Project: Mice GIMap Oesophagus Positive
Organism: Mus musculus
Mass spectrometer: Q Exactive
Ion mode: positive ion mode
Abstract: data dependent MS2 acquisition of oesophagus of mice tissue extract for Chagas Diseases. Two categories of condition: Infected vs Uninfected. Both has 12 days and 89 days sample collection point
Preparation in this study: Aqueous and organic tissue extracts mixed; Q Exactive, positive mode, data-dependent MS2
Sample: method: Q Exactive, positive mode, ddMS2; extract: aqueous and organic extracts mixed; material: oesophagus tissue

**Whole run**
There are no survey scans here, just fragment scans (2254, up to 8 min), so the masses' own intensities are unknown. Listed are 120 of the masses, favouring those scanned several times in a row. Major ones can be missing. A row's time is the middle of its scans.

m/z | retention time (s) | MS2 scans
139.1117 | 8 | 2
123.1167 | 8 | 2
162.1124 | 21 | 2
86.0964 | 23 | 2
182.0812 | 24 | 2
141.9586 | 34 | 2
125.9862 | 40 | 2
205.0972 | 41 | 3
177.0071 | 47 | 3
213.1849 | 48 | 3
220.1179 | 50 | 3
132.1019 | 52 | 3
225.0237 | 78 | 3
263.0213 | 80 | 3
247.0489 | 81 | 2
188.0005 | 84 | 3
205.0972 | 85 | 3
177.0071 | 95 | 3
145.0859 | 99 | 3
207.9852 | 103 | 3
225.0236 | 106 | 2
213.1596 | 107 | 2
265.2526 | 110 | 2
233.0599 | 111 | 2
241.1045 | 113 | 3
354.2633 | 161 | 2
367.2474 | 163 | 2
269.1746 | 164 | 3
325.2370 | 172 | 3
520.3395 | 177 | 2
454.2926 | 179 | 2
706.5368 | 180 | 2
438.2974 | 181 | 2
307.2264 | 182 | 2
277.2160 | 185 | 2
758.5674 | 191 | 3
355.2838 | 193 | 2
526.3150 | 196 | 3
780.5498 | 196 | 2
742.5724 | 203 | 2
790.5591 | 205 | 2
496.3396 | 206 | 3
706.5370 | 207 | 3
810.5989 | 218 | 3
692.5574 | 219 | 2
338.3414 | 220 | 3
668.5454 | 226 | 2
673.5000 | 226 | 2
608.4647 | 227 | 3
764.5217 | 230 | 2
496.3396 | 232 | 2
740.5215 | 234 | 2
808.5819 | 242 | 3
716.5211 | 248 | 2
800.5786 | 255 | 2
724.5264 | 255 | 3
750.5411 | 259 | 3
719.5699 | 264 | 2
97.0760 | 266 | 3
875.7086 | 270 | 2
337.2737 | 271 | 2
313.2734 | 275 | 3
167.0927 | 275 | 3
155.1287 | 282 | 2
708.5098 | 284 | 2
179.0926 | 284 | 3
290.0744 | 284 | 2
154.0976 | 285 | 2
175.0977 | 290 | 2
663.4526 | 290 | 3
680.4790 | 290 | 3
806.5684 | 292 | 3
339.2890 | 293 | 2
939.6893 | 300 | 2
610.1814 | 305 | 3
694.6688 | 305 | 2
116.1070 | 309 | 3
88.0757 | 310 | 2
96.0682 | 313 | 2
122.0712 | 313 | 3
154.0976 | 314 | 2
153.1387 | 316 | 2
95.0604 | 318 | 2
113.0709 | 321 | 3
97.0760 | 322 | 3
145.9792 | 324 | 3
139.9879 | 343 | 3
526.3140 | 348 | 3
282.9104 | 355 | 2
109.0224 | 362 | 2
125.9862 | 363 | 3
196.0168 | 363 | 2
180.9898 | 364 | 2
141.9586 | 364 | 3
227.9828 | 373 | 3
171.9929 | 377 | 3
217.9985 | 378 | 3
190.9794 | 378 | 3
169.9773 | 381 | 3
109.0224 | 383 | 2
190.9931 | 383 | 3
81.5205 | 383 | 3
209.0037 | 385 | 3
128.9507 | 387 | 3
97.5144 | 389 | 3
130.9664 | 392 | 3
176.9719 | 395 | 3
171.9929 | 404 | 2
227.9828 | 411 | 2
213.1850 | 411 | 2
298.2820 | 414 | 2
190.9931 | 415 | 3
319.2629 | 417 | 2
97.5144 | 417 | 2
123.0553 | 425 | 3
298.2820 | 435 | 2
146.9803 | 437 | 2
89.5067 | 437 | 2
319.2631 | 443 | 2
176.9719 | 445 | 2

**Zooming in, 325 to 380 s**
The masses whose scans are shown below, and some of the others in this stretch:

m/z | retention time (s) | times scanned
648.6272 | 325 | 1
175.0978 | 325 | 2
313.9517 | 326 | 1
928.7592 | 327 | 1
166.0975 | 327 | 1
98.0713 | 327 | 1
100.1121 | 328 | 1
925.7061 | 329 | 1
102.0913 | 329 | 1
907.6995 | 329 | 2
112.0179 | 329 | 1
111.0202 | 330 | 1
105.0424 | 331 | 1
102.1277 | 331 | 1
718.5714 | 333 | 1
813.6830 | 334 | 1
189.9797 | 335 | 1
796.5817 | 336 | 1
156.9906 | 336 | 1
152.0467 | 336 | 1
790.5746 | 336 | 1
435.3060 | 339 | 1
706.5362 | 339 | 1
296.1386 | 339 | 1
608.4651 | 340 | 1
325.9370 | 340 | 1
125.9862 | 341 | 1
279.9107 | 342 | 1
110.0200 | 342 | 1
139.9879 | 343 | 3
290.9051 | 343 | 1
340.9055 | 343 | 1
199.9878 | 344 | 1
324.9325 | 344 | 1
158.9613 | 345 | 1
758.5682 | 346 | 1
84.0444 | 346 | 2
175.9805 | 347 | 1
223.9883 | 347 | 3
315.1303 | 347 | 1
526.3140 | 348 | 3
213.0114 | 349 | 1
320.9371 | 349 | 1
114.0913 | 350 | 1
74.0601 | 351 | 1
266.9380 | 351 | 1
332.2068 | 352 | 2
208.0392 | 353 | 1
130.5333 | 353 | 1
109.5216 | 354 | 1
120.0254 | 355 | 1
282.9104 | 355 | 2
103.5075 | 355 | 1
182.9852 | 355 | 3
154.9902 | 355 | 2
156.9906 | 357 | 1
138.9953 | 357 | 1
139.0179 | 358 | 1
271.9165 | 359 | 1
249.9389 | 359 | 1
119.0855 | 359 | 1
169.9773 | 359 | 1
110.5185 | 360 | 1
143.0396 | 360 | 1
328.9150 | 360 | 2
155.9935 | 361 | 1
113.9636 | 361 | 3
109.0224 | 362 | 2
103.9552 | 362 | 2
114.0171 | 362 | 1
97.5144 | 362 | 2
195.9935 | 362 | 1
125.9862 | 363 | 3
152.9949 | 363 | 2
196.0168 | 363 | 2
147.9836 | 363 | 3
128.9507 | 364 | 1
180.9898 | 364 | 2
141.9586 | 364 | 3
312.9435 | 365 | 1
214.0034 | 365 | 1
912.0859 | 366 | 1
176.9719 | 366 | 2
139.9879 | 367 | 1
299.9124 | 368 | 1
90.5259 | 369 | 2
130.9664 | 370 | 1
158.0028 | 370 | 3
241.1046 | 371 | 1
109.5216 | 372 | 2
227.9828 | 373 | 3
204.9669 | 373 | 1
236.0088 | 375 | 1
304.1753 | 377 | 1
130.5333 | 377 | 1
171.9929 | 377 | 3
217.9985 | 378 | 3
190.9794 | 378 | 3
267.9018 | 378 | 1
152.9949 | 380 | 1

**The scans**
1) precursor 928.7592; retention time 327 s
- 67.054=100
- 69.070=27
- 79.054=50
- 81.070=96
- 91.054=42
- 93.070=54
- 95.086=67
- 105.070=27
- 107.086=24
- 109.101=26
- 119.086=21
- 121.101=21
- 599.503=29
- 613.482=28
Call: Tentative composition C57H102NO8+.
Fragment ions:
  67.054 = C5H7+
  69.070 = C5H9+
  79.054 = C6H7+
  81.070 = C6H9+
  91.054 = C7H7+
  93.070 = C7H9+
  95.086 = C7H11+
  105.070 = C8H9+
  107.086 = C8H11+
  109.101 = C8H13+
  119.086 = C9H11+
  121.101 = C9H13+
  599.503 = C39H67O4+
  613.482 = C39H65O5+

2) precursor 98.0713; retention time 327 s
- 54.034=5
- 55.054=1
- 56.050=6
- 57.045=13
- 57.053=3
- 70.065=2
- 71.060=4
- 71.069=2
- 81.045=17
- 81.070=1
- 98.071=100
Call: The ion is C4H8N3+.
Fragment ions:
  54.034 = C3H4N+
  56.050 = C3H6N+
  57.045 = C2H5N2+
  71.060 = C3H7N2+
  81.045 = C4H5N2+
  98.071 = C4H8N3+ (precursor)

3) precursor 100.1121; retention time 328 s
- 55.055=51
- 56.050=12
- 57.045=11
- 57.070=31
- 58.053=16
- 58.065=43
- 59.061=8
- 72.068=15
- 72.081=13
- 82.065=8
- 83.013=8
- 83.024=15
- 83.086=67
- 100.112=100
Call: Likely formula C6H13N ([M+H]+, ion C6H14N+).
Fragment ions:
  55.055 = C4H7+
  56.050 = C3H6N+
  57.070 = C4H9+
  58.065 = C3H8N+
  72.081 = C4H10N+
  83.086 = C6H11+
  100.112 = C6H14N+ (precursor)

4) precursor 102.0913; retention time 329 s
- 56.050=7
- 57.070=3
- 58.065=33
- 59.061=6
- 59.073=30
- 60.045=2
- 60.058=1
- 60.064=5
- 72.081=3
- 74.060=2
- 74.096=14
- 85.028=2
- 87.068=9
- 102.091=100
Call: The ion is C5H12NO+.
Fragment ions:
  56.050 = C3H6N+
  57.070 = C4H9+
  58.065 = C3H8N+
  60.045 = C2H6NO+
  72.081 = C4H10N+
  74.060 = C3H8NO+
  74.096 = C4H12N+
  102.091 = C5H12NO+ (precursor)

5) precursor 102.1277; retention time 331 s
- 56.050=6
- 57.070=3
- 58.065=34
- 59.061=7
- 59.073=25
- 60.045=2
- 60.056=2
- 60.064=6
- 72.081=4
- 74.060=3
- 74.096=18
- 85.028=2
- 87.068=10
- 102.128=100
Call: Likely formula C6H15N ([M+H]+, ion C6H16N+). Class: Organonitrogen compounds.
Chance of each structure for C6H15N [M+H]+:
  Triethylamine, CCN(CC)CC 22%
  hexylamine, CCCCCCN 15%
  N,N-dimethylbutylamine, CCCCN(C)C 7%
  other 56%
Fragment ions:
  57.070 = C4H9+
  58.065 = C3H8N+
  72.081 = C4H10N+
  74.096 = C4H12N+
  102.128 = C6H16N+ (precursor)

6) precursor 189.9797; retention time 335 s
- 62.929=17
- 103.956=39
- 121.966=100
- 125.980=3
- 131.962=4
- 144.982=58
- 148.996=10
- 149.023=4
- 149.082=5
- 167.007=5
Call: Likely inorganic or metal-containing ion.

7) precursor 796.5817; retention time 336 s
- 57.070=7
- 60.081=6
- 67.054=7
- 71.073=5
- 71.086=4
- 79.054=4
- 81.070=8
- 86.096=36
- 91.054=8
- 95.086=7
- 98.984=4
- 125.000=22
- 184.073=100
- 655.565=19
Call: The ion is C45H83NO8P+.
Fragment ions:
  57.070 = C4H9+
  60.081 = C3H10N+
  67.054 = C5H7+
  79.054 = C6H7+
  81.070 = C6H9+
  86.096 = C5H12N+
  91.054 = C7H7+
  95.086 = C7H11+
  98.984 = H4O4P+
  125.000 = C2H6O4P+
  184.073 = C5H15NO4P+
  655.565 = C43H75O4+

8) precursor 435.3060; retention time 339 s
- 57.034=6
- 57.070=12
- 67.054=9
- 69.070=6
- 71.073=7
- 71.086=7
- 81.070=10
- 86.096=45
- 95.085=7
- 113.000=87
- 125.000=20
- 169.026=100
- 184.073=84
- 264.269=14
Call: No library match. Formula: undetermined. Small ions: 95.085 C7H11+, 86.096 C5H12N+, 81.070 C6H9+, 71.086 C5H11+, 69.070 C5H9+, 67.054 C5H7+, 57.070 C4H9+, 57.034 C3H5O+.

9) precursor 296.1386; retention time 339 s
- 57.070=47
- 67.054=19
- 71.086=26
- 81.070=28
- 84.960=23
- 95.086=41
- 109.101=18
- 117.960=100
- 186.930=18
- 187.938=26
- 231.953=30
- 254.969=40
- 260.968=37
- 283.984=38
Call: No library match. Formula: undetermined. Small ions: 109.101 C8H13+, 95.086 C7H11+, 81.070 C6H9+, 71.086 C5H11+, 67.054 C5H7+, 57.070 C4H9+.

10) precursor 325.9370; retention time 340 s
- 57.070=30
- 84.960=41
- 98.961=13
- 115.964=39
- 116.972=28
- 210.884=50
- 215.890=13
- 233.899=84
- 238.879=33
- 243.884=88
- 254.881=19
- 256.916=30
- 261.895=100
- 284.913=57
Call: Likely inorganic or metal-containing ion.

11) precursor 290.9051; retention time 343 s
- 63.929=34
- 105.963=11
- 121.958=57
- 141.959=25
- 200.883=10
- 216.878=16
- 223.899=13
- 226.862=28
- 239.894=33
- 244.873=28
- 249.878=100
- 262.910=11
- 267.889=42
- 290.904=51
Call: Likely inorganic or metal-containing ion.

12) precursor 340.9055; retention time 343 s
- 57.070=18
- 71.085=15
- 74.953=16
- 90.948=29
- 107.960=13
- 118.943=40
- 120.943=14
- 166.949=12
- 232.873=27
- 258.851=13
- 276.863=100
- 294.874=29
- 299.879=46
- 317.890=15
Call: Likely inorganic or metal-containing ion.

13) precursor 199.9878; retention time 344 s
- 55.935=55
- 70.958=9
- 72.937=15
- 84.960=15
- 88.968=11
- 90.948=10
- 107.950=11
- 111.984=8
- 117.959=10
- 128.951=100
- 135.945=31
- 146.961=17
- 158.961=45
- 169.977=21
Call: Likely inorganic or metal-containing ion.

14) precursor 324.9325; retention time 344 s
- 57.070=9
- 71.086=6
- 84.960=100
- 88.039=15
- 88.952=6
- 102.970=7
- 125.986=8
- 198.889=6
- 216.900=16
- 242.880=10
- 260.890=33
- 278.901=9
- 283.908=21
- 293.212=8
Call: Likely inorganic or metal-containing ion.

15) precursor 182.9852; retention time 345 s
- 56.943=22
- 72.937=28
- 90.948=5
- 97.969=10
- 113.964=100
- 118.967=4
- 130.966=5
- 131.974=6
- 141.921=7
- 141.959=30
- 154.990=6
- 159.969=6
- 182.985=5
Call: Likely inorganic or metal-containing ion.

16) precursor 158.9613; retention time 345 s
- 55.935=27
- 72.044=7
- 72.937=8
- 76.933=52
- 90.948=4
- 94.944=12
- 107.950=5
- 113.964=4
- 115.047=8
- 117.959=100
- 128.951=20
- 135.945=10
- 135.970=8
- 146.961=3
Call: Likely salt cluster ion.

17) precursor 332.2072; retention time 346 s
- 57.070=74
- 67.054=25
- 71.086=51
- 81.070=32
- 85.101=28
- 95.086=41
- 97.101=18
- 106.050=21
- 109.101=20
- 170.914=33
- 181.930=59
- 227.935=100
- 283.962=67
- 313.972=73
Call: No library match. Formula: undetermined. Small ions: 109.101 C8H13+, 106.050 C3H8NO3+, 97.101 C7H13+, 95.086 C7H11+, 85.101 C6H13+, 81.070 C6H9+, 71.086 C5H11+, 67.054 C5H7+, 57.070 C4H9+.

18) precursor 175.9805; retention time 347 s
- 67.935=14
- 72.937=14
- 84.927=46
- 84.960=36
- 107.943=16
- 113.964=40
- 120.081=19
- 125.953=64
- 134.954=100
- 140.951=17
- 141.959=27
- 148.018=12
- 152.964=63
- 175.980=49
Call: Likely inorganic or metal-containing ion.

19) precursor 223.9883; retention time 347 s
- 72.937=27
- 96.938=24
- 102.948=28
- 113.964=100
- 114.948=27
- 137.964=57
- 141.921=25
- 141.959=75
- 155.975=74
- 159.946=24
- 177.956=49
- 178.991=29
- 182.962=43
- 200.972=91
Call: Likely inorganic or metal-containing ion.

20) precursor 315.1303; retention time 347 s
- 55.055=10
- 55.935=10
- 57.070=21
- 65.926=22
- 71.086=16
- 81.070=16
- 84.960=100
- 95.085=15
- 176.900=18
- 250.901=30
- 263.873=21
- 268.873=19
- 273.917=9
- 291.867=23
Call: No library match. Formula: undetermined. Small ions: 95.085 C7H11+, 81.070 C6H9+, 71.086 C5H11+, 57.070 C4H9+, 55.055 C4H7+.

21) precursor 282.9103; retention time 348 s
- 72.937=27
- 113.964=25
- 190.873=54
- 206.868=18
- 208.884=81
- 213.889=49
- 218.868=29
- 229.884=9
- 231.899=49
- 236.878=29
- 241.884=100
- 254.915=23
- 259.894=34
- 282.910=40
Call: Likely inorganic or metal-containing ion.

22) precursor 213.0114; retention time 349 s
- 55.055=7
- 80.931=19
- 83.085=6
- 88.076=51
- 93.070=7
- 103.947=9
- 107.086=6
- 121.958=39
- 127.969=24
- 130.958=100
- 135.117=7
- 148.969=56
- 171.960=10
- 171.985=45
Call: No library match. Formula: undetermined.

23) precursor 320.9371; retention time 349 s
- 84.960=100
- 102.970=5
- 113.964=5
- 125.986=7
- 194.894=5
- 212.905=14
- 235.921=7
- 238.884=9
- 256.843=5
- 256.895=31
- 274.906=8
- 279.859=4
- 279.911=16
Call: Likely inorganic or metal-containing ion.

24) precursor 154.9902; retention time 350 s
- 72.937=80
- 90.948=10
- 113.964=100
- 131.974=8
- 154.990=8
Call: Likely inorganic or metal-containing ion.

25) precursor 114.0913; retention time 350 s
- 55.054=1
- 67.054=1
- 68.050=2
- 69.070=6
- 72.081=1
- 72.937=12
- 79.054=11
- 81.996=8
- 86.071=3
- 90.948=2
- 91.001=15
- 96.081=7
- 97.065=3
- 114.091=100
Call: The ion is C6H12NO+.

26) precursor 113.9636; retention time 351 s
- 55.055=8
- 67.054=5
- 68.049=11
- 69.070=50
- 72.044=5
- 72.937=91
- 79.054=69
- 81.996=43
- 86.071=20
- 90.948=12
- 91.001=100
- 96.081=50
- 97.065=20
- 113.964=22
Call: Reads as iron adduct ion (FeC2H4NO+). This scan alone may not settle the call.

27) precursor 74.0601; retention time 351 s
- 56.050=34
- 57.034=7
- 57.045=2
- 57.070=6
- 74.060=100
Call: Likely formula C3H7NO ([M+H]+, ion C3H8NO+).
Chance of each structure for C3H7NO [M+H]+:
  Aminoacetone, CC(=O)CN 45%
  other 55%
Fragment ions:
  56.050 = C3H6N+
  57.034 = C3H5O+
  74.060 = C3H8NO+ (precursor)

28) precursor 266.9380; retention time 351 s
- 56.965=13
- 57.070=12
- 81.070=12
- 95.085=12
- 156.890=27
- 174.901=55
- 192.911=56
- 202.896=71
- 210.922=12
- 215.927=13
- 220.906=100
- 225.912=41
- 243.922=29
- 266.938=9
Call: Likely inorganic or metal-containing ion.

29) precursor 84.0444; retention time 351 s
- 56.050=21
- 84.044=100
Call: Likely formula C4H5NO ([M+H]+, ion C4H6NO+). This scan alone may not settle the call.
Fragment ions:
  56.050 = C3H6N+
  84.044 = C4H6NO+ (precursor)

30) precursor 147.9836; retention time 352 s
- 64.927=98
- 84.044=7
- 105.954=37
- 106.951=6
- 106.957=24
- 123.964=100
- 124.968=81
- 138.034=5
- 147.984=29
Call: Likely inorganic or metal-containing ion.

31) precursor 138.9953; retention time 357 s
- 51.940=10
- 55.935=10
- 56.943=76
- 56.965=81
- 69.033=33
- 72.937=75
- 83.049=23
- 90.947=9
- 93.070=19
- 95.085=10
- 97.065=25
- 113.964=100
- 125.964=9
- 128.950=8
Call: Likely inorganic or metal-containing ion.

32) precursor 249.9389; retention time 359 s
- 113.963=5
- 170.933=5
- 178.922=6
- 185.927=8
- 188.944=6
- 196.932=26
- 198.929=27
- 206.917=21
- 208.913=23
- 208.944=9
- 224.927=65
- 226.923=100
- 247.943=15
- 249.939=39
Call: Likely inorganic or metal-containing ion.

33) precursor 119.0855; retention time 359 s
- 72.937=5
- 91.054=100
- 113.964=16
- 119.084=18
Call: The ion is C9H11+.
Fragment ions:
  91.054 = C7H7+
  119.084 = C9H11+ (precursor)

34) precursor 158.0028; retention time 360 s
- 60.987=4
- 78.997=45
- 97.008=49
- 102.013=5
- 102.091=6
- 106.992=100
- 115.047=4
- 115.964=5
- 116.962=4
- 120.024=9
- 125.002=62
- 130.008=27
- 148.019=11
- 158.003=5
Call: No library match. Formula: undetermined. Precursor loses CO to 130.008.

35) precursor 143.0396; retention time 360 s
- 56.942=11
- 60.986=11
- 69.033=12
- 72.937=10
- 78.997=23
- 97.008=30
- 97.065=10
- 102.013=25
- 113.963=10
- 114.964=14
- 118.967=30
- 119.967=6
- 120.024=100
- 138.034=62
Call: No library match. Formula: undetermined. Small ions: 97.065 C6H9O+, 69.033 C4H5O+.

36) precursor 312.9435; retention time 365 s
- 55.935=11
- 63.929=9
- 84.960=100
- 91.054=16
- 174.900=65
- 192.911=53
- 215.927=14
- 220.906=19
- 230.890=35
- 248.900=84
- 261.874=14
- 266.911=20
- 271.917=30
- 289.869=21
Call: Likely inorganic or metal-containing ion.

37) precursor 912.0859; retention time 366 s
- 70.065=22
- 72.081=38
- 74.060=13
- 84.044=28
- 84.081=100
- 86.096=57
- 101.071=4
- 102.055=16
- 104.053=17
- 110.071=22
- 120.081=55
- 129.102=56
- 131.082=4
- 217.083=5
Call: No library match. Formula: undetermined. Small ions: 129.102 C6H13N2O+, 120.081 C8H10N+, 110.071 C5H8N3+, 102.055 C4H8NO2+, 86.096 C5H12N+, 84.081 C5H10N+, 84.044 C4H6NO+, 74.060 C3H8NO+, 72.081 C4H10N+, 70.065 C4H8N+. Commonly read as 120.081 (phenylalanine immonium), 110.071 (histidine immonium), 86.096 (leucine or isoleucine immonium), though other structures fit.

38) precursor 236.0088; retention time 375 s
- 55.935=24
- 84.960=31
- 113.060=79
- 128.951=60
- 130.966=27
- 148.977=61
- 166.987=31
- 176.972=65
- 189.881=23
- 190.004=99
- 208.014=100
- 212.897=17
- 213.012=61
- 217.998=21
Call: Likely inorganic or metal-containing ion.

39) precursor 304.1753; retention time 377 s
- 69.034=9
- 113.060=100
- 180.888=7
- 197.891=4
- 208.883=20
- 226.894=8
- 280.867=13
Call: Likely C=C(C)C(=O)OCCOCCOCCOC(=O)C(=C)C (C14H22O6, [M+NH4]+).
Chance of each structure for C14H22O6 [M+NH4]+:
  C=C(C)C(=O)OCCOCCOCCOC(=O)C(=C)C 74%
  other 26%
Fragment ions:
  69.034 = C4H5O+ (*C(=O)C(=C)C)
  113.060 = C6H9O2+ (*CCOC(=O)C(=C)C)

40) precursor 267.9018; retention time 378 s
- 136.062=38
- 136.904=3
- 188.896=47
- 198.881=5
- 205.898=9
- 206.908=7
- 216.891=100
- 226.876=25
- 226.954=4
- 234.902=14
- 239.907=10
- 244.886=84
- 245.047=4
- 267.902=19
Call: Likely inorganic or metal-containing ion.

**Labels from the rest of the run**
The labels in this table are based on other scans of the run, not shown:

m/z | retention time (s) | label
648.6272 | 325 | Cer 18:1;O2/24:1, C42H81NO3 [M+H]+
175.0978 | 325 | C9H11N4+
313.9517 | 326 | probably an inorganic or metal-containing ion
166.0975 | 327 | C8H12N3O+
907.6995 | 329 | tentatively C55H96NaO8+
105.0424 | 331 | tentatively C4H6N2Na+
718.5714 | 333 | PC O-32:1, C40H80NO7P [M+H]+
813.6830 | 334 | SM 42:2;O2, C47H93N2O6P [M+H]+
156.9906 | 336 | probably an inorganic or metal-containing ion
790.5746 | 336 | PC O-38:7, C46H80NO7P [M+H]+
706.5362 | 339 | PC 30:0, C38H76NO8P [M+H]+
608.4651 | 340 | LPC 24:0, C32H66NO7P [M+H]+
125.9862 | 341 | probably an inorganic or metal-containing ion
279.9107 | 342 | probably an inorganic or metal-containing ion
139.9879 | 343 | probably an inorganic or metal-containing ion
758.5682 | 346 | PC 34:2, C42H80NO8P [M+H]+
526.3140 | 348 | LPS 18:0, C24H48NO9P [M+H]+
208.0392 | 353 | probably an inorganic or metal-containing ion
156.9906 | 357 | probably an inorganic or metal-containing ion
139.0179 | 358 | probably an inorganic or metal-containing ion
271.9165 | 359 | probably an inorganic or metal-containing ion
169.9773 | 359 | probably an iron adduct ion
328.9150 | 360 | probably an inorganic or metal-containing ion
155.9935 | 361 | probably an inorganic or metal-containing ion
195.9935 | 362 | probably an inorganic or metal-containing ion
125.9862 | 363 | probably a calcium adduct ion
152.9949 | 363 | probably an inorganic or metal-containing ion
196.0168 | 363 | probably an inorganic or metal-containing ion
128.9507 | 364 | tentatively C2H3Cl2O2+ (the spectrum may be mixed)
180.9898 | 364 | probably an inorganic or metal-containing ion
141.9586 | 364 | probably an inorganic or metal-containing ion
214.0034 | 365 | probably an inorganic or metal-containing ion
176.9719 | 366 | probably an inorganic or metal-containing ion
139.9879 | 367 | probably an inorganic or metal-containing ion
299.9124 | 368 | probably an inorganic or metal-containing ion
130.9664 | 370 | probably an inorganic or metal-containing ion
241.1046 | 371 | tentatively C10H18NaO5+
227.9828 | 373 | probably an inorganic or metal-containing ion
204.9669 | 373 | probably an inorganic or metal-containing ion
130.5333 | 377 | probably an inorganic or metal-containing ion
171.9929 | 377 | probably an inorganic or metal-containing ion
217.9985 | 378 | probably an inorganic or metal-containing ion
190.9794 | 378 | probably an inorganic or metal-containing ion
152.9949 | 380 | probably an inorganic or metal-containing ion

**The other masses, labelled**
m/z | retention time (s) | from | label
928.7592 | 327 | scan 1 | tentatively C57H102NO8+
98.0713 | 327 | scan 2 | C4H8N3+
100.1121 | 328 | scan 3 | probably C6H13N [M+H]+
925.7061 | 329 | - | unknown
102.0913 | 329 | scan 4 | C5H12NO+
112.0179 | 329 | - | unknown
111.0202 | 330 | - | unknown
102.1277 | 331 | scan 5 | probably C6H15N [M+H]+
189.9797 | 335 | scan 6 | probably an inorganic or metal-containing ion
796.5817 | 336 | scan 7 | C45H83NO8P+
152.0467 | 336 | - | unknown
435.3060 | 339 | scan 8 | unknown
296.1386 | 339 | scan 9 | unknown
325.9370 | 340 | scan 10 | probably an inorganic or metal-containing ion
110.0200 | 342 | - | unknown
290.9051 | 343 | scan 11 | probably an inorganic or metal-containing ion
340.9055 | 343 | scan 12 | probably an inorganic or metal-containing ion
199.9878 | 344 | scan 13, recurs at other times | probably an inorganic or metal-containing ion (perhaps background, or a peak's tail)
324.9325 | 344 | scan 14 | probably an inorganic or metal-containing ion
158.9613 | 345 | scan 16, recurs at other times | probably a salt cluster ion (perhaps background, or a peak's tail)
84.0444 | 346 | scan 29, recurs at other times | probably C4H5NO [M+H]+ (perhaps background, or a peak's tail)
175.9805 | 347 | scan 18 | probably an inorganic or metal-containing ion
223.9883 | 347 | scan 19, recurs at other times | probably an inorganic or metal-containing ion (perhaps background, or a peak's tail)
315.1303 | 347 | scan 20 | unknown
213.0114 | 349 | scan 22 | unknown
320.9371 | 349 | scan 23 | probably an inorganic or metal-containing ion
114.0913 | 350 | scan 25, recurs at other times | probably C6H12NO+ (perhaps background, or a peak's tail)
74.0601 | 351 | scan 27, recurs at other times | probably C3H7NO [M+H]+ (perhaps background, or a peak's tail)
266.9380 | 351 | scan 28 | probably an inorganic or metal-containing ion
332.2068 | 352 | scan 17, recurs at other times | unknown (perhaps background, or a peak's tail)
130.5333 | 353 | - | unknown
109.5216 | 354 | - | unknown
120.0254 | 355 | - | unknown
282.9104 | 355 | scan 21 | probably an inorganic or metal-containing ion
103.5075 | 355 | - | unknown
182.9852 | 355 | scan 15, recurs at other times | probably an inorganic or metal-containing ion (perhaps background, or a peak's tail)
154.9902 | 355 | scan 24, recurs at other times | probably an inorganic or metal-containing ion (perhaps background, or a peak's tail)
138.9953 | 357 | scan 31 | probably an inorganic or metal-containing ion
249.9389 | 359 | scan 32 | probably an inorganic or metal-containing ion
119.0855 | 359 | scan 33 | C9H11+
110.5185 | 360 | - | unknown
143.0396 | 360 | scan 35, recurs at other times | unknown (perhaps background, or a peak's tail)
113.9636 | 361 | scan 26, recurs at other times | probably an iron adduct ion (perhaps background, or a peak's tail)
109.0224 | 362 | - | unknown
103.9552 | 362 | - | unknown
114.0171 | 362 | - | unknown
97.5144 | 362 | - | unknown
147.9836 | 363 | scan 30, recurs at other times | probably an inorganic or metal-containing ion (perhaps background, or a peak's tail)
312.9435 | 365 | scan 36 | probably an inorganic or metal-containing ion
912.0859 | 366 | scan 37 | unknown
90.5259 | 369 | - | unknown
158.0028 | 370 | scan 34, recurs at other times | unknown (perhaps background, or a peak's tail)
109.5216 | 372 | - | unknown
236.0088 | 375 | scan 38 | probably an inorganic or metal-containing ion
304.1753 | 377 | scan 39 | likely C=C(C)C(=O)OCCOCCOCCOC(=O)C(=C)C, C14H22O6 [M+NH4]+, usually a lab contaminant
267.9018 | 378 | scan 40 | probably an inorganic or metal-containing ion